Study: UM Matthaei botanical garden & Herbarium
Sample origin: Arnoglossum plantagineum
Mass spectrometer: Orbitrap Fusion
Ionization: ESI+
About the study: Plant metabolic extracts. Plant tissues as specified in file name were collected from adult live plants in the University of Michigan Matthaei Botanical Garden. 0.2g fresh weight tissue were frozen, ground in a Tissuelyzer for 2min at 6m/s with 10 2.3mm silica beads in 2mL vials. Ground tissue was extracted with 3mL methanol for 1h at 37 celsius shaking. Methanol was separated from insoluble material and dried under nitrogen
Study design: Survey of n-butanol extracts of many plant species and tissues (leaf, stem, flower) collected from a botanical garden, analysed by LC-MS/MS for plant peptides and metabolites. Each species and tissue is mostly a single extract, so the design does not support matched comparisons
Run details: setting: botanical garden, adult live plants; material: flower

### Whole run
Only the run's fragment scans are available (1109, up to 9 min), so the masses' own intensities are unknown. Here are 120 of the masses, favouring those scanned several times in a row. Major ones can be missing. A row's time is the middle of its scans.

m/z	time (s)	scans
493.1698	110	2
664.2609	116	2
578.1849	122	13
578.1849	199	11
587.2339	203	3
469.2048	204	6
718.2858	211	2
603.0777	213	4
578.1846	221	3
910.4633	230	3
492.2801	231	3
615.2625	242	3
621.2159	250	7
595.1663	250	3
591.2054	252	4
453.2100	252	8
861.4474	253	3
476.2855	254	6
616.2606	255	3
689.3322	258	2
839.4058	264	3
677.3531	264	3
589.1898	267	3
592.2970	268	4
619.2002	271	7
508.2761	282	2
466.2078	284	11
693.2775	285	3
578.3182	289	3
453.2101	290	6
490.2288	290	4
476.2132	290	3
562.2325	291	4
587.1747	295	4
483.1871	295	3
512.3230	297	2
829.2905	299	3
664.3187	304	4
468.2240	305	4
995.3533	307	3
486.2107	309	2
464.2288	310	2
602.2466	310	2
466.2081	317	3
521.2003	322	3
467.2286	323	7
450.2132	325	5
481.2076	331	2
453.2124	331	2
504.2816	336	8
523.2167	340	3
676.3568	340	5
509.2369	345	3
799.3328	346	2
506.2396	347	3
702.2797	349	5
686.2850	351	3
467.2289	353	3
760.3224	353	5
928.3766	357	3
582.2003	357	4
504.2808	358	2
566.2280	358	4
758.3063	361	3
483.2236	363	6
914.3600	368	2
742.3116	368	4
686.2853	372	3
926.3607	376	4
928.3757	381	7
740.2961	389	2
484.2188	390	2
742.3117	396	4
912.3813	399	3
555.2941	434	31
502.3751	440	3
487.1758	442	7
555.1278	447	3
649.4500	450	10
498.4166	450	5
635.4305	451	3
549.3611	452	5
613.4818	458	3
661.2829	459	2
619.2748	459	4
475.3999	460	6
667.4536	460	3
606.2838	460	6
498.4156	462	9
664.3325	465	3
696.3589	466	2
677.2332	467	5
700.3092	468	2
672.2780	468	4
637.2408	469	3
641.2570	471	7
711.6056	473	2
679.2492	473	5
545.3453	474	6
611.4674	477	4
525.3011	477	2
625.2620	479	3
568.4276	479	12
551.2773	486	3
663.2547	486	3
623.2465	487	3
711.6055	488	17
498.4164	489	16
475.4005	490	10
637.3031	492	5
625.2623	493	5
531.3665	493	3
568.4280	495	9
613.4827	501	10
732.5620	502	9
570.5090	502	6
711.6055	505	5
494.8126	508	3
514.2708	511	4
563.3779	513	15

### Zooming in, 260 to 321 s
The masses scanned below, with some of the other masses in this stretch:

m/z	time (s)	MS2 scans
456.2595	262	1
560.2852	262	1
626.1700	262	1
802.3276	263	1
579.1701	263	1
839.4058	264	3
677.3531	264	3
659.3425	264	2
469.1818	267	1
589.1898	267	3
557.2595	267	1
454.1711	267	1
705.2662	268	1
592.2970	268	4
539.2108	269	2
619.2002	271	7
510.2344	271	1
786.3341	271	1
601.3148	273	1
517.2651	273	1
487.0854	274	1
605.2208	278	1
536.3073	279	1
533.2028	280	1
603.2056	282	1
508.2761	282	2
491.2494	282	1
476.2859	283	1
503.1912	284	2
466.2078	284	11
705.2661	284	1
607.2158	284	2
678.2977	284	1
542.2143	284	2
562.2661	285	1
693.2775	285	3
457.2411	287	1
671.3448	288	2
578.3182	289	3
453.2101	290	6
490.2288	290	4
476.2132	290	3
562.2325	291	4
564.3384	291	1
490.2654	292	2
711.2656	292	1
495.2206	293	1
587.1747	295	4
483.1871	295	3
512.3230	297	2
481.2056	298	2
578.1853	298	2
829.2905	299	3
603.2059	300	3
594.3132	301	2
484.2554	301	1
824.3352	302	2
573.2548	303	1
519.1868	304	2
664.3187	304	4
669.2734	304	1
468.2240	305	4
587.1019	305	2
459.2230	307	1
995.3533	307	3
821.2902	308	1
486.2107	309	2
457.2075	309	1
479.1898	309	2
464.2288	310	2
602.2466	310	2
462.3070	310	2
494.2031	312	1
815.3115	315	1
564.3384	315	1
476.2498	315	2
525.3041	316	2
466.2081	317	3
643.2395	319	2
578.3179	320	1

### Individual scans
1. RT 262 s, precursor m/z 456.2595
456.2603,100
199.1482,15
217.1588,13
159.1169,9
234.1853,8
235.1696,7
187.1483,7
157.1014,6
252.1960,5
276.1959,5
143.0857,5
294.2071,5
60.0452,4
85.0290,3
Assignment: The ion is C23H38NO8+.
Annotated peaks: m/z 60.0452 C2H6NO+ | m/z 85.0290 C4H5O2+ | m/z 143.0857 C11H11+ | m/z 157.1014 C12H13+ | m/z 159.1169 C12H15+ | m/z 187.1483 C14H19+ | m/z 199.1482 C15H19+ | m/z 217.1588 C15H21O+ | m/z 234.1853 C15H24NO+ | m/z 235.1696 C15H23O2+ | m/z 252.1960 C15H26NO2+ | m/z 276.1959 C17H26NO2+ | m/z 294.2071 C17H28NO3+ | m/z 456.2603 C23H38NO8+ (precursor)

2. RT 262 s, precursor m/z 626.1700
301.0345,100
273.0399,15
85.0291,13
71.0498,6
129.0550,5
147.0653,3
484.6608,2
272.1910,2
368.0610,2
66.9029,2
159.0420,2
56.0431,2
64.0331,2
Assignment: C27H32NO16+; most likely C27H28O16 as [M+NH4]+. No structure assigned.
Annotated peaks: m/z 71.0498 C4H7O+ | m/z 85.0291 C4H5O2+ | m/z 129.0550 C6H9O3+ | m/z 273.0399 C14H9O6+ | m/z 301.0345 C15H9O7+

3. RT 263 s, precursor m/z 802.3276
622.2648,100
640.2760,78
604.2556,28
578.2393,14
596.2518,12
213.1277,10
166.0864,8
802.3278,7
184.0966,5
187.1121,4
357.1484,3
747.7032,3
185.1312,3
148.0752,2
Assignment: Losses from the precursor: C6H10O5 to 640.2760, C6H12O6 to 622.2648. Formula: undetermined. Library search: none.

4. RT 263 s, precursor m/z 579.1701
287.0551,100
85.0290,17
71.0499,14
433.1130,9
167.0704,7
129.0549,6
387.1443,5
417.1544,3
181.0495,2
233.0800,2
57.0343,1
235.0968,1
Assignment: [M+H]+ of Kaempferitrin (C27H30O14); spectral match. CC1OC(Oc2cc(O)c3c(=O)c(OC4OC(C)C(O)C(O)C4O)c(-c4ccc(O)cc4)oc3c2)C(O)C(O)C1O No standard was run, so an isomer is possible.
Annotated peaks: m/z 57.0343 C3H5O+ | m/z 71.0499 C4H7O+ | m/z 85.0290 C4H5O2+ | m/z 129.0549 C6H9O3+ | m/z 287.0551 C15H11O6+ | m/z 433.1130 C21H21O10+

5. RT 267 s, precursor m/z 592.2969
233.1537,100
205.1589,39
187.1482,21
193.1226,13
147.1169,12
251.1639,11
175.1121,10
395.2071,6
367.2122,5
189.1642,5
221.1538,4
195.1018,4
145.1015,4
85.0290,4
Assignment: C27H46NO13+; most likely C27H42O13 as [M+NH4]+. No structure assigned.
Annotated peaks: m/z 147.1169 C11H15+ | m/z 175.1121 C12H15O+ | m/z 187.1482 C14H19+ | m/z 189.1642 C14H21+ | m/z 193.1226 C12H17O2+ | m/z 205.1589 C14H21O+ | m/z 221.1538 C14H21O2+ | m/z 233.1537 C15H21O2+ | m/z 251.1639 C15H23O3+ | m/z 367.2122 C20H31O6+ | m/z 395.2071 C21H31O7+

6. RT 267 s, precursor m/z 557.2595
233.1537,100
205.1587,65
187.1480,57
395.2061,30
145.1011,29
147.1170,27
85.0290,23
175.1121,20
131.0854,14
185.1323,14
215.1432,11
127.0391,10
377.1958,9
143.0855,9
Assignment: The ion is C27H41O12+.
Annotated peaks: m/z 85.0290 C4H5O2+ | m/z 127.0391 C6H7O3+ | m/z 131.0854 C10H11+ | m/z 143.0855 C11H11+ | m/z 145.1011 C11H13+ | m/z 147.1170 C11H15+ | m/z 175.1121 C12H15O+ | m/z 185.1323 C14H17+ | m/z 187.1480 C14H19+ | m/z 205.1587 C14H21O+ | m/z 215.1432 C15H19O+ | m/z 233.1537 C15H21O2+ | m/z 377.1958 C21H29O6+ | m/z 395.2061 C21H31O7+

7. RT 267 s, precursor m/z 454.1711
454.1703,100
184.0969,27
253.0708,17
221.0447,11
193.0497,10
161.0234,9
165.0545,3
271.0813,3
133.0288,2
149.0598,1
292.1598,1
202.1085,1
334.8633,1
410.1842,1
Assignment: Candidate ion formulas, none certain: C21H28NO10+, score 0.79; C22H32NO5S2+, score 0.09. Under C21H28NO10+: assigned product ions: 271.0813 C12H15O7+, 253.0708 C12H13O6+, 221.0447 C11H9O5+, 193.0497 C10H9O4+, 184.0969 C9H14NO3+, 165.0545 C9H9O3+, 161.0234 C9H5O3+, 149.0598 C9H9O2+, 133.0288 C8H5O2+. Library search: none.

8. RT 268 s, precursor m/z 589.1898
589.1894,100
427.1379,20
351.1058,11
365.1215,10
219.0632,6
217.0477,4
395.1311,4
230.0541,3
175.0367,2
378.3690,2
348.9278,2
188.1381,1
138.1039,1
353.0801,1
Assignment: C27H34NaO13+; most likely C27H34O13 as [M+Na]+. No structure assigned.
Annotated peaks: m/z 175.0367 C8H8NaO3+ | m/z 217.0477 C10H10NaO4+ | m/z 219.0632 C10H12NaO4+ | m/z 230.0541 C11H11NaO4+• | m/z 351.1058 C15H20NaO8+ | m/z 365.1215 C16H22NaO8+ | m/z 395.1311 C17H24NaO9+ | m/z 427.1379 C21H24NaO8+ | m/z 589.1894 C27H34NaO13+ (precursor)

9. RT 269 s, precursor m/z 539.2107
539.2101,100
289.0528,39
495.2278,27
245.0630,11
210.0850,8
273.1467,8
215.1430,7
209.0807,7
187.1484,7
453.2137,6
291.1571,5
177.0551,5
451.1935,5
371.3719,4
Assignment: C24H36NaO12+; most likely C24H36O12 as [M+Na]+. No structure assigned.
Annotated peaks: m/z 177.0551 C10H9O3+ | m/z 187.1484 C14H19+ | m/z 209.0807 C11H13O4+ | m/z 215.1430 C15H19O+ | m/z 245.0630 C8H14NaO7+ | m/z 273.1467 C15H22NaO3+ | m/z 289.0528 C9H14NaO9+ | m/z 291.1571 C15H24NaO4+ | m/z 451.1935 C21H32NaO9+ loss of C3H4O3 | m/z 453.2137 C23H33O9+ loss of CH3NaO3 | m/z 539.2101 C24H36NaO12+ (precursor)

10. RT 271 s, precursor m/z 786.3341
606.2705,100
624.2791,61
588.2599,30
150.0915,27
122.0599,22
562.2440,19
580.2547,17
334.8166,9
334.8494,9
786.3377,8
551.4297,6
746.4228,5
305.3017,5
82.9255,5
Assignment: Losses from the precursor: C6H10O5 to 624.2791, C6H12O6 to 606.2705. Small ions: 150.0915 C9H12NO+. Formula: undetermined. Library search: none.

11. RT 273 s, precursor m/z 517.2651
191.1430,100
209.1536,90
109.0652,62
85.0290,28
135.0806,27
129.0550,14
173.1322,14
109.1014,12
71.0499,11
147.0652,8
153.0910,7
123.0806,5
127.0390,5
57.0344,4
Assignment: The ion is C25H41O11+. Class: Fatty Acyls.
Annotated peaks: m/z 71.0499 C4H7O+ | m/z 85.0290 C4H5O2+ | m/z 109.0652 C7H9O+ | m/z 109.1014 C8H13+ | m/z 123.0806 C8H11O+ | m/z 127.0390 C6H7O3+ | m/z 129.0550 C6H9O3+ | m/z 135.0806 C9H11O+ | m/z 147.0652 C6H11O4+ | m/z 153.0910 C9H13O2+ | m/z 173.1322 C13H17+ | m/z 191.1430 C13H19O+ | m/z 209.1536 C13H21O2+

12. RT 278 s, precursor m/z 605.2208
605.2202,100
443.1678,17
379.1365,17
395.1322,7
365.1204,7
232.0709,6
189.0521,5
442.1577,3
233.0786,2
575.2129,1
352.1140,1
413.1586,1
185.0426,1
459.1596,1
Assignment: C28H38NaO13+; most likely C28H38O13 as [M+Na]+. No structure assigned.
Annotated peaks: m/z 185.0426 C6H10NaO5+ | m/z 189.0521 C9H10NaO3+ | m/z 232.0709 C11H13NaO4+• | m/z 233.0786 C11H14NaO4+ | m/z 365.1204 C16H22NaO8+ | m/z 379.1365 C17H24NaO8+ | m/z 443.1678 C22H28NaO8+ | m/z 575.2129 C27H36NaO12+ loss of CH2O | m/z 605.2202 C28H38NaO13+ (precursor)
Possible structures for C28H38O13 [M+Na]+ (probability): COc1cc(C=CCO)cc(OC)c1OC(CO)Cc1cc(OC)c(OC2OC(CO)C(O)C(O)C2O)c(OC)c1 (in silico): 16% | COc1cc(C=CCO)cc(OC)c1OC(C)C(O)c1cc(OC)c(OC2OC(CO)C(O)C(O)C2O)c(OC)c1: 7% | other: 77%

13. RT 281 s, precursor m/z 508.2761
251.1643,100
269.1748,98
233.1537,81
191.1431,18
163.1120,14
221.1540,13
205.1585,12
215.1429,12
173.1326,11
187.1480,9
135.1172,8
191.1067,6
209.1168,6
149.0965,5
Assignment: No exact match. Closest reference: Atractyloside A, CC(C)(OC1OC(CO)C(O)C(O)C1O)C1CCC(O)(CO)C2CC(=O)C(C)(O)C2C1 ([M+NH4]+ 466.2647), shifted by +42.0106 (+C2H2O). Formula C23H38O11, [M+NH4]+. Treat the relationship as a lead only.
Annotated peaks: m/z 135.1172 C10H15+ | m/z 149.0965 C10H13O+ | m/z 163.1120 C11H15O+ | m/z 173.1326 C13H17+ | m/z 187.1480 C14H19+ | m/z 191.1067 C12H15O2+ | m/z 191.1431 C13H19O+ | m/z 205.1585 C14H21O+ | m/z 215.1429 C15H19O+ | m/z 233.1537 C15H21O2+ | m/z 251.1643 C15H23O3+ | m/z 269.1748 C15H25O4+

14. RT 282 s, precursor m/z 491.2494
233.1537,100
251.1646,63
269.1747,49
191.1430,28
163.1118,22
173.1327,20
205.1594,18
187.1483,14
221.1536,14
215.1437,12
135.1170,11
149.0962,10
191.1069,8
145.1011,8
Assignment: Appears at about the same time as scan 13, and together they fit one molecule, C23H38O11, as [M+NH4]+ there and [M+H]+ here. The ion is then C23H39O11+.
Annotated peaks: m/z 135.1170 C10H15+ | m/z 145.1011 C11H13+ | m/z 149.0962 C10H13O+ | m/z 163.1118 C11H15O+ | m/z 173.1327 C13H17+ | m/z 187.1483 C14H19+ | m/z 191.1069 C12H15O2+ | m/z 191.1430 C13H19O+ | m/z 205.1594 C14H21O+ | m/z 215.1437 C15H19O+ | m/z 221.1536 C14H21O2+ | m/z 233.1537 C15H21O2+ | m/z 251.1646 C15H23O3+ | m/z 269.1747 C15H25O4+

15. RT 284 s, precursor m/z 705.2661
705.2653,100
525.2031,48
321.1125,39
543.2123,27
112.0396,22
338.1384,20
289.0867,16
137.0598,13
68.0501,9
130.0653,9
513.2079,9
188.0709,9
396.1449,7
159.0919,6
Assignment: Losses from the precursor: C6H10O5 to 543.2123, C6H12O6 to 525.2031. Small ions: 159.0919 C10H11N2+, 130.0653 C9H8N+, 112.0396 C5H6NO2+, 68.0501 C4H6N+. Often a marker: 130.0653 (indole methylene); isomers are possible. Formula: undetermined. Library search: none.

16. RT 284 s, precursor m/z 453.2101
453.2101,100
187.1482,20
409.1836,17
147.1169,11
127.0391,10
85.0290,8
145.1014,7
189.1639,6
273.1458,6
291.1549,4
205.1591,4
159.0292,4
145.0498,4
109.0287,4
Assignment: The ion is C23H33O9+.
Annotated peaks: m/z 85.0290 C4H5O2+ | m/z 109.0287 C6H5O2+ | m/z 127.0391 C6H7O3+ | m/z 145.0498 C6H9O4+ | m/z 145.1014 C11H13+ | m/z 147.1169 C11H15+ | m/z 159.0292 C6H7O5+ | m/z 187.1482 C14H19+ | m/z 189.1639 C14H21+ | m/z 205.1591 C14H21O+ | m/z 453.2101 C23H33O9+ (precursor)

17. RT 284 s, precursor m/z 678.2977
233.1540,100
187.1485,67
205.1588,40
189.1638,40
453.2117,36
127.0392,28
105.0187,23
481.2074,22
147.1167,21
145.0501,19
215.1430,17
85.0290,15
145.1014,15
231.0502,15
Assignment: C30H48NO16+; most likely C30H44O16 as [M+NH4]+. No structure assigned. Class: Prenol lipids.
Annotated peaks: m/z 85.0290 C4H5O2+ | m/z 105.0187 C3H5O4+ | m/z 127.0392 C6H7O3+ | m/z 145.0501 C6H9O4+ | m/z 145.1014 C11H13+ | m/z 147.1167 C11H15+ | m/z 187.1485 C14H19+ | m/z 189.1638 C14H21+ | m/z 205.1588 C14H21O+ | m/z 215.1430 C15H19O+ | m/z 231.0502 C9H11O7+ | m/z 233.1540 C15H21O2+ | m/z 453.2117 C23H33O9+ | m/z 481.2074 C24H33O10+

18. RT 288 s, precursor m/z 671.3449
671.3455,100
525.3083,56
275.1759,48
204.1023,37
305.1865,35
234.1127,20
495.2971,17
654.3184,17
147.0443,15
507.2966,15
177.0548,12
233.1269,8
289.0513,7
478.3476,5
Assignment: C38H47N4O7+; most likely C38H46N4O7 as [M+H]+. No structure assigned. Class: Cinnamic acids and derivatives.
Annotated peaks: m/z 147.0443 C9H7O2+ | m/z 177.0548 C10H9O3+ | m/z 204.1023 C12H14NO2+ | m/z 234.1127 C13H16NO3+ | m/z 275.1759 C16H23N2O2+ | m/z 305.1865 C17H25N2O3+ | m/z 478.3476 C35H44N+ | m/z 495.2971 C28H39N4O4+ | m/z 507.2966 C29H39N4O4+ | m/z 525.3083 C29H41N4O5+ | m/z 654.3184 C38H44N3O7+ loss of NH3 | m/z 671.3455 C38H47N4O7+ (precursor)
Possible structures for C38H46N4O7 [M+H]+ (probability): COc1cc(C=CC(=O)NCCCN(CCCCNCCCNC(=O)C=Cc2ccc(O)cc2)C(=O)C=Cc2ccc(O)cc2)ccc1O (in silico): 9% | COc1cc(C=CC(=O)N(CCCCNCCCNC(=O)C=Cc2ccc(O)cc2)CCCNC(=O)C=Cc2ccc(O)cc2)ccc1O (in silico): 6% | other: 85%

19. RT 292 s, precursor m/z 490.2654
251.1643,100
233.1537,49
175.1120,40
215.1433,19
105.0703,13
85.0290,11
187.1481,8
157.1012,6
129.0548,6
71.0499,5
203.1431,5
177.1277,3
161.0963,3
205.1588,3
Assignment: C23H40NO10+; most likely C23H36O10 as [M+NH4]+. No structure assigned.
Annotated peaks: m/z 71.0499 C4H7O+ | m/z 85.0290 C4H5O2+ | m/z 105.0703 C8H9+ | m/z 129.0548 C6H9O3+ | m/z 157.1012 C12H13+ | m/z 175.1120 C12H15O+ | m/z 187.1481 C14H19+ | m/z 203.1431 C14H19O+ | m/z 215.1433 C15H19O+ | m/z 233.1537 C15H21O2+ | m/z 251.1643 C15H23O3+

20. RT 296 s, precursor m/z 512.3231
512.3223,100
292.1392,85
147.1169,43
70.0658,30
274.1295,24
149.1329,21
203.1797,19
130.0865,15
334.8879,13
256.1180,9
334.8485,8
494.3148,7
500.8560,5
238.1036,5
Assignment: Best ion formula, uncertain: C27H46NO8+.
Annotated peaks: m/z 70.0658 C4H8N+ | m/z 130.0865 C6H12NO2+ | m/z 147.1169 C11H15+ | m/z 149.1329 C11H17+ | m/z 203.1797 C15H23+ | m/z 256.1180 C12H18NO5+ | m/z 274.1295 C12H20NO6+ | m/z 292.1392 C12H22NO7+ | m/z 512.3223 C27H46NO8+ (precursor)

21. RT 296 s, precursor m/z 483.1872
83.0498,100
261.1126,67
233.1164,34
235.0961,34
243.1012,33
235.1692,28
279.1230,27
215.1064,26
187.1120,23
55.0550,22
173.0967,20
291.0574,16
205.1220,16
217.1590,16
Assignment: C23H31O11+; most likely C23H30O11 as [M+H]+. No structure assigned.
Annotated peaks: m/z 55.0550 C4H7+ | m/z 83.0498 C5H7O+ | m/z 173.0967 C12H13O+ | m/z 187.1120 C13H15O+ | m/z 205.1220 C13H17O2+ | m/z 215.1064 C14H15O2+ | m/z 217.1590 C15H21O+ | m/z 233.1164 C14H17O3+ | m/z 235.0961 C13H15O4+ | m/z 235.1692 C15H23O2+ | m/z 243.1012 C15H15O3+ | m/z 261.1126 C15H17O4+ | m/z 279.1230 C15H19O5+

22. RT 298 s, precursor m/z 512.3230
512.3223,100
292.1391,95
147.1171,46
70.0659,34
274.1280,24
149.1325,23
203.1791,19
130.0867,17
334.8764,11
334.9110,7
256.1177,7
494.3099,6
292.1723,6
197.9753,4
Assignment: Best ion formula, uncertain: C27H46NO8+.
Annotated peaks: m/z 70.0659 C4H8N+ | m/z 130.0867 C6H12NO2+ | m/z 147.1171 C11H15+ | m/z 149.1325 C11H17+ | m/z 203.1791 C15H23+ | m/z 256.1177 C12H18NO5+ | m/z 274.1280 C12H20NO6+ | m/z 292.1391 C12H22NO7+ | m/z 494.3099 C27H44NO7+ loss of H2O | m/z 512.3223 C27H46NO8+ (precursor)

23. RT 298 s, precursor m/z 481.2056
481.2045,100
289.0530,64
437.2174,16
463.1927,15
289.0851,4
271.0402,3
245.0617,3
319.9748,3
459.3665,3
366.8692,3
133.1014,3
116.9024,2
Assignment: Best ion formula, uncertain: C22H34NaO10+. This scan alone may not settle the call.
Annotated peaks: m/z 133.1014 C10H13+ | m/z 289.0530 C9H14NaO9+ | m/z 463.1927 C22H32NaO9+ loss of H2O | m/z 481.2045 C22H34NaO10+ (precursor)

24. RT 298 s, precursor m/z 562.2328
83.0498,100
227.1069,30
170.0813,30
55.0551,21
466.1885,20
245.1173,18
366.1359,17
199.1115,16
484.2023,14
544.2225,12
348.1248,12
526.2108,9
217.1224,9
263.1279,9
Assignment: Losses from the precursor: H2O to 544.2225. Small ions: 83.0498 C5H7O+, 55.0551 C4H7+. Candidate ion formulas, none certain: C34H32N3O5+, score 0.23. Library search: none.

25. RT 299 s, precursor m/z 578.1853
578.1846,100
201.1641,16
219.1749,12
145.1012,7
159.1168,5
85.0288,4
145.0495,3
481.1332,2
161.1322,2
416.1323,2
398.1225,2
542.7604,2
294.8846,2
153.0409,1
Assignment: Best ion formula, uncertain: C27H32NO13+. This scan alone may not settle the call.
Annotated peaks: m/z 85.0288 C4H5O2+ | m/z 145.0495 C6H9O4+ | m/z 145.1012 C11H13+ | m/z 159.1168 C12H15+ | m/z 161.1322 C12H17+ | m/z 201.1641 C15H21+ | m/z 219.1749 C15H23O+ | m/z 398.1225 C21H20NO7+ | m/z 481.1332 C22H25O12+ loss of C5H7NO | m/z 578.1846 C27H32NO13+ (precursor)

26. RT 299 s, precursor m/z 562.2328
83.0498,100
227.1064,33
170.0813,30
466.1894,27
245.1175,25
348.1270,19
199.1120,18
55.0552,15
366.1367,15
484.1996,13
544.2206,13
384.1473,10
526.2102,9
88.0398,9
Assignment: Small ions: 88.0398 C3H6NO2+, 83.0498 C5H7O+. Formula: undetermined. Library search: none.

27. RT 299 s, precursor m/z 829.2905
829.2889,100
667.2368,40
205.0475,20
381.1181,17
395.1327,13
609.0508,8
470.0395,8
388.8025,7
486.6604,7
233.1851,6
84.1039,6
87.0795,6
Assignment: C39H50NaO18+; most likely C39H50O18 as [M+Na]+. No structure assigned. Class: Lignan glycosides. This scan alone may not settle the call.
Annotated peaks: m/z 205.0475 C9H10NaO4+ | m/z 381.1181 C18H21O9+ | m/z 667.2368 C33H40NaO13+ | m/z 829.2889 C39H50NaO18+ (precursor)
Possible structures for C39H50O18 [M+Na]+ (probability): COc1cc(C2OCC3C(c4cc(OC)c(OC(CO)C(O)c5cc(OC)c(OC6OC(CO)C(O)C(O)C6O)c(OC)c5)c(OC)c4)OCC23)cc(OC)c1O: 26% | COc1cc(C(O)C(CO)Oc2c(OC)cc(C3OCC4C(c5cc(OC)c(OC6OC(CO)C(O)C(O)C6O)c(OC)c5)OCC34)cc2OC)cc(OC)c1O: 6% | other: 68%

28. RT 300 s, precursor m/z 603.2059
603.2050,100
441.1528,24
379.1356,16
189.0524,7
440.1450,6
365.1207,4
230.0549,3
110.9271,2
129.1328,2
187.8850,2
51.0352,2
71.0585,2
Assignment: Losses from the precursor: C6H10O5 to 441.1528. Candidate ion formulas, none certain: C23H40O16P+, score 0.11. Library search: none.

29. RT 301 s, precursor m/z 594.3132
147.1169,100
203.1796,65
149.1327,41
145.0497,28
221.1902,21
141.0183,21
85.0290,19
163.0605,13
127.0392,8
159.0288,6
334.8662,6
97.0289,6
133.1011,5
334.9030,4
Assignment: Best ion formula, uncertain: C27H48NO13+.
Annotated peaks: m/z 85.0290 C4H5O2+ | m/z 97.0289 C5H5O2+ | m/z 127.0392 C6H7O3+ | m/z 133.1011 C10H13+ | m/z 141.0183 C6H5O4+ | m/z 145.0497 C6H9O4+ | m/z 147.1169 C11H15+ | m/z 149.1327 C11H17+ | m/z 159.0288 C6H7O5+ | m/z 163.0605 C6H11O5+ | m/z 203.1796 C15H23+ | m/z 221.1902 C15H25O+

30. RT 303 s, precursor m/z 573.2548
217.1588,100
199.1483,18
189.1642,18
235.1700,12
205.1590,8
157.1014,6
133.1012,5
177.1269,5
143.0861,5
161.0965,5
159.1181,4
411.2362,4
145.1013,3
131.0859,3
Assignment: C27H41O13+; most likely C27H40O13 as [M+H]+. No structure assigned.
Annotated peaks: m/z 133.1012 C10H13+ | m/z 143.0861 C11H11+ | m/z 157.1014 C12H13+ | m/z 161.0965 C11H13O+ | m/z 177.1269 C12H17O+ | m/z 189.1642 C14H21+ | m/z 199.1483 C15H19+ | m/z 205.1590 C14H21O+ | m/z 217.1588 C15H21O+ | m/z 235.1700 C15H23O2+

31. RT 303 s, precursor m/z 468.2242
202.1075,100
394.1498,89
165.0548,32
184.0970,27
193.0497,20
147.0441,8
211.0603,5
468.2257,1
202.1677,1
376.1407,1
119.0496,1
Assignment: Candidate ion formulas, none certain: C23H34NO9+, score 0.45. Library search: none.

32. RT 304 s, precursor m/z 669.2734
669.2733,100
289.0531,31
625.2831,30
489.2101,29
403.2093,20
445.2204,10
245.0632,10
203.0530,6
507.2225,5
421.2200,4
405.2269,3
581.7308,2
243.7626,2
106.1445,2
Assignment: C30H46NaO15+; most likely C30H46O15 as [M+Na]+. No structure assigned. This ion alone may not settle the call.
Annotated peaks: m/z 203.0530 C6H12NaO6+ | m/z 245.0632 C8H14NaO7+ | m/z 289.0531 C9H14NaO9+ | m/z 403.2093 C21H32NaO6+ | m/z 421.2200 C21H34NaO7+ | m/z 489.2101 C24H34NaO9+ | m/z 625.2831 C29H46NaO13+ loss of CO2 | m/z 669.2733 C30H46NaO15+ (precursor)

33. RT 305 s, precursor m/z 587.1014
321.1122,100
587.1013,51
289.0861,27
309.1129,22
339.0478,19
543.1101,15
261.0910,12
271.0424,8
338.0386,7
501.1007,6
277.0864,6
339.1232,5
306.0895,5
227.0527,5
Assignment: C25H24NaO15+; most likely C25H24O15 as [M+Na]+. No structure assigned. This scan alone may not settle the call.
Annotated peaks: m/z 227.0527 C8H12NaO6+ | m/z 261.0910 C18H13O2+ | m/z 271.0424 C9H12NaO8+ | m/z 277.0864 C18H13O3+ | m/z 289.0861 C19H13O3+ | m/z 309.1129 C19H17O4+ | m/z 321.1122 C20H17O4+ | m/z 339.0478 C16H12NaO7+ | m/z 339.1232 C20H19O5+ | m/z 501.1007 C22H22NaO12+ loss of C3H2O3 | m/z 543.1101 C24H24NaO13+ loss of CO2 | m/z 587.1013 C25H24NaO15+ (precursor)
Possible structures for C25H24O15 [M+Na]+ (probability): Isorhamnetin 3-(6''-malonylglucoside), COc1cc(-c2oc3cc(O)cc(O)c3c(=O)c2OC2OC(COC(=O)CC(=O)O)C(O)C(O)C2O)ccc1O: 19% | COc1cc(O)c2c(=O)c(OC3OC(COC(=O)CC(=O)O)C(O)C(O)C3O)c(-c3ccc(O)c(O)c3)oc2c1 (in silico): 7% | other: 74%

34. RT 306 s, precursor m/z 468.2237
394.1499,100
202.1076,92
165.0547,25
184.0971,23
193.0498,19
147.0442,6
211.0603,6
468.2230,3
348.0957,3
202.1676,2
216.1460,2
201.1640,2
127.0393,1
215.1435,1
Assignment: Candidate ion formulas, none certain: C23H34NO9+, score 0.59. Under C23H34NO9+: fragment formulas: 394.1499 C19H24NO8+, 211.0603 C10H11O5+, 202.1076 C9H16NO4+, 193.0498 C10H9O4+, 184.0971 C9H14NO3+, 165.0547 C9H9O3+, 147.0442 C9H7O2+. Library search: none.

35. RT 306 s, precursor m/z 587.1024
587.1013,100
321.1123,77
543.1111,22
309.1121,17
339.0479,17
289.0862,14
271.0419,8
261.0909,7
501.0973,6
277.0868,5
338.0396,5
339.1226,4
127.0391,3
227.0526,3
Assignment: C25H24NaO15+; most likely C25H24O15 as [M+Na]+. No structure assigned. This scan alone may not settle the call.
Annotated peaks: m/z 127.0391 C6H7O3+ | m/z 227.0526 C8H12NaO6+ | m/z 261.0909 C18H13O2+ | m/z 271.0419 C9H12NaO8+ | m/z 277.0868 C18H13O3+ | m/z 289.0862 C19H13O3+ | m/z 309.1121 C19H17O4+ | m/z 321.1123 C20H17O4+ | m/z 339.0479 C16H12NaO7+ | m/z 339.1226 C20H19O5+ | m/z 543.1111 C24H24NaO13+ loss of CO2 | m/z 587.1013 C25H24NaO15+ (precursor)
Possible structures for C25H24O15 [M+Na]+ (probability): Isorhamnetin 3-(6''-malonylglucoside), COc1cc(-c2oc3cc(O)cc(O)c3c(=O)c2OC2OC(COC(=O)CC(=O)O)C(O)C(O)C2O)ccc1O: 17% | COc1cc(O)c2c(=O)c(OC3OC(COC(=O)CC(=O)O)C(O)C(O)C3O)c(-c3ccc(O)c(O)c3)oc2c1 (in silico): 7% | other: 76%

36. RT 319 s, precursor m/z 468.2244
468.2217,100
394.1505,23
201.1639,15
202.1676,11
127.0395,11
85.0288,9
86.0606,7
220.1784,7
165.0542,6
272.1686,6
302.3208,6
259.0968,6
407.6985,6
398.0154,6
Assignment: Small ions: 127.0395 C6H7O3+, 86.0606 C4H8NO+, 85.0288 C4H5O2+. Formula: undetermined. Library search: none.

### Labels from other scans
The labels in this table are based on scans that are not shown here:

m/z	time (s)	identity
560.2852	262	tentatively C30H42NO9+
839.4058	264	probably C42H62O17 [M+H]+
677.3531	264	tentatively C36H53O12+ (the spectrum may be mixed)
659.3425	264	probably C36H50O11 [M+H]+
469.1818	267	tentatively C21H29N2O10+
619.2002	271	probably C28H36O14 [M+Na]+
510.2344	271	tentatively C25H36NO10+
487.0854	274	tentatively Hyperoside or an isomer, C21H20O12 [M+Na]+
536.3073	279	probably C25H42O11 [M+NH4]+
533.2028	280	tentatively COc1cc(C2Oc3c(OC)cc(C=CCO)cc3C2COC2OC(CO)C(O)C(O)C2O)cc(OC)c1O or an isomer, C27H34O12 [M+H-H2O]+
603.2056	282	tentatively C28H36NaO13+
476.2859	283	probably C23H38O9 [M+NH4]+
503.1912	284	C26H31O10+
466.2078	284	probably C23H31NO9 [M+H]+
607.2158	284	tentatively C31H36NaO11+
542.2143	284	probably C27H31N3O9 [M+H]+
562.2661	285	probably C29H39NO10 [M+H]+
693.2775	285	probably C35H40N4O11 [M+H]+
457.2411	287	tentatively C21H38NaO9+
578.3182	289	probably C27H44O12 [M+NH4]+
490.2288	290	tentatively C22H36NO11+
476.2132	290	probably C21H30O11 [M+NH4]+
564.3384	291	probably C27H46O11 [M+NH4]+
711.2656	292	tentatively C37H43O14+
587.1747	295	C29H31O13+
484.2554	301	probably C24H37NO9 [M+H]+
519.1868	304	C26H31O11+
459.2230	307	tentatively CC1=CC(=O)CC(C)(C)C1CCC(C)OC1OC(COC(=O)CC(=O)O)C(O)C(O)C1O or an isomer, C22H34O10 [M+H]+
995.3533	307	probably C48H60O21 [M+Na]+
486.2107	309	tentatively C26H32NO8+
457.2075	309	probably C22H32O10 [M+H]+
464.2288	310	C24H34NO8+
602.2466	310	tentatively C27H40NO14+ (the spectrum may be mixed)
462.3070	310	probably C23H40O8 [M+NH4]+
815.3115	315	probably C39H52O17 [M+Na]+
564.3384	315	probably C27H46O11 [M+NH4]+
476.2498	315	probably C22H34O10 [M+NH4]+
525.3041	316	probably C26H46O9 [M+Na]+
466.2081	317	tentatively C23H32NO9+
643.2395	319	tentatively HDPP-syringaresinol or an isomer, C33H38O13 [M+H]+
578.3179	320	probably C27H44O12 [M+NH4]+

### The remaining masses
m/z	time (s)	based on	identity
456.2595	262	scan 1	C23H38NO8+
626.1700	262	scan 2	probably C27H28O16 [M+NH4]+
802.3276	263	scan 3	no label
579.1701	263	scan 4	putatively Kaempferitrin or an isomer, C27H30O14 [M+H]+
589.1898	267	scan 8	probably C27H34O13 [M+Na]+
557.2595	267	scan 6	C27H41O12+
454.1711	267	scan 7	no label
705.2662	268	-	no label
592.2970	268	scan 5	probably C27H42O13 [M+NH4]+
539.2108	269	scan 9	probably C24H36O12 [M+Na]+
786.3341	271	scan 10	no label
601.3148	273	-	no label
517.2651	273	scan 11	C25H41O11+
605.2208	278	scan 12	probably C28H38O13 [M+Na]+
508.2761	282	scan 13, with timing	probably [M+NH4]+ of the molecule that gives 491.2494 (C23H38O11)
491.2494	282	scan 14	probably C23H38O11 [M+H]+
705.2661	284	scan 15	no label
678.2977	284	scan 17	probably C30H44O16 [M+NH4]+
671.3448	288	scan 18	probably C38H46N4O7 [M+H]+
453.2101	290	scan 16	C23H33O9+
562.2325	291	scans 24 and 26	no label
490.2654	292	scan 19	probably C23H36O10 [M+NH4]+
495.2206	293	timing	probably [M+Na]+ of the molecule that gives 490.2654 (C23H36O10)
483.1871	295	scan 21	probably C23H30O11 [M+H]+
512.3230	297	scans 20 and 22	tentatively C27H46NO8+
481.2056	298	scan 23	tentatively C22H34NaO10+
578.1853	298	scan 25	tentatively C27H32NO13+
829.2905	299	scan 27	probably C39H50O18 [M+Na]+
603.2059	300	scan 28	no label
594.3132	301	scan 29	tentatively C27H48NO13+
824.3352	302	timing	probably [M+NH4]+ of the molecule that gives 829.2905 (C39H50O18)
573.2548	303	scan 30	probably C27H40O13 [M+H]+
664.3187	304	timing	probably [M+NH4]+ of the molecule that gives 669.2734 (C30H46O15)
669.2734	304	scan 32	probably C30H46O15 [M+Na]+
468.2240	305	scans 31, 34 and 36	no label
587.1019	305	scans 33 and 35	probably C25H24O15 [M+Na]+
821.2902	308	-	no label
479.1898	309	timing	probably [M+Na]+ of the molecule that gives 457.2075 (C22H32O10)
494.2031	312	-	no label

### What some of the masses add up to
- At 282 s, 2 masses probably come from one molecule, C23H38O11: 491.2494 [M+H]+ and 508.2761 [M+NH4]+.
- At 292 s, 2 masses probably come from one molecule, C23H36O10: 490.2654 [M+NH4]+ and 495.2206 [M+Na]+.
- At 299 s, 2 masses probably come from one molecule, C39H50O18: 829.2905 [M+Na]+ and 824.3352 [M+NH4]+.
- At 304 s, 2 masses probably come from one molecule, C30H46O15: 669.2734 [M+Na]+ and 664.3187 [M+NH4]+.
- At 309 s, 2 masses probably come from one molecule, C22H32O10: 457.2075 [M+H]+ and 479.1898 [M+Na]+.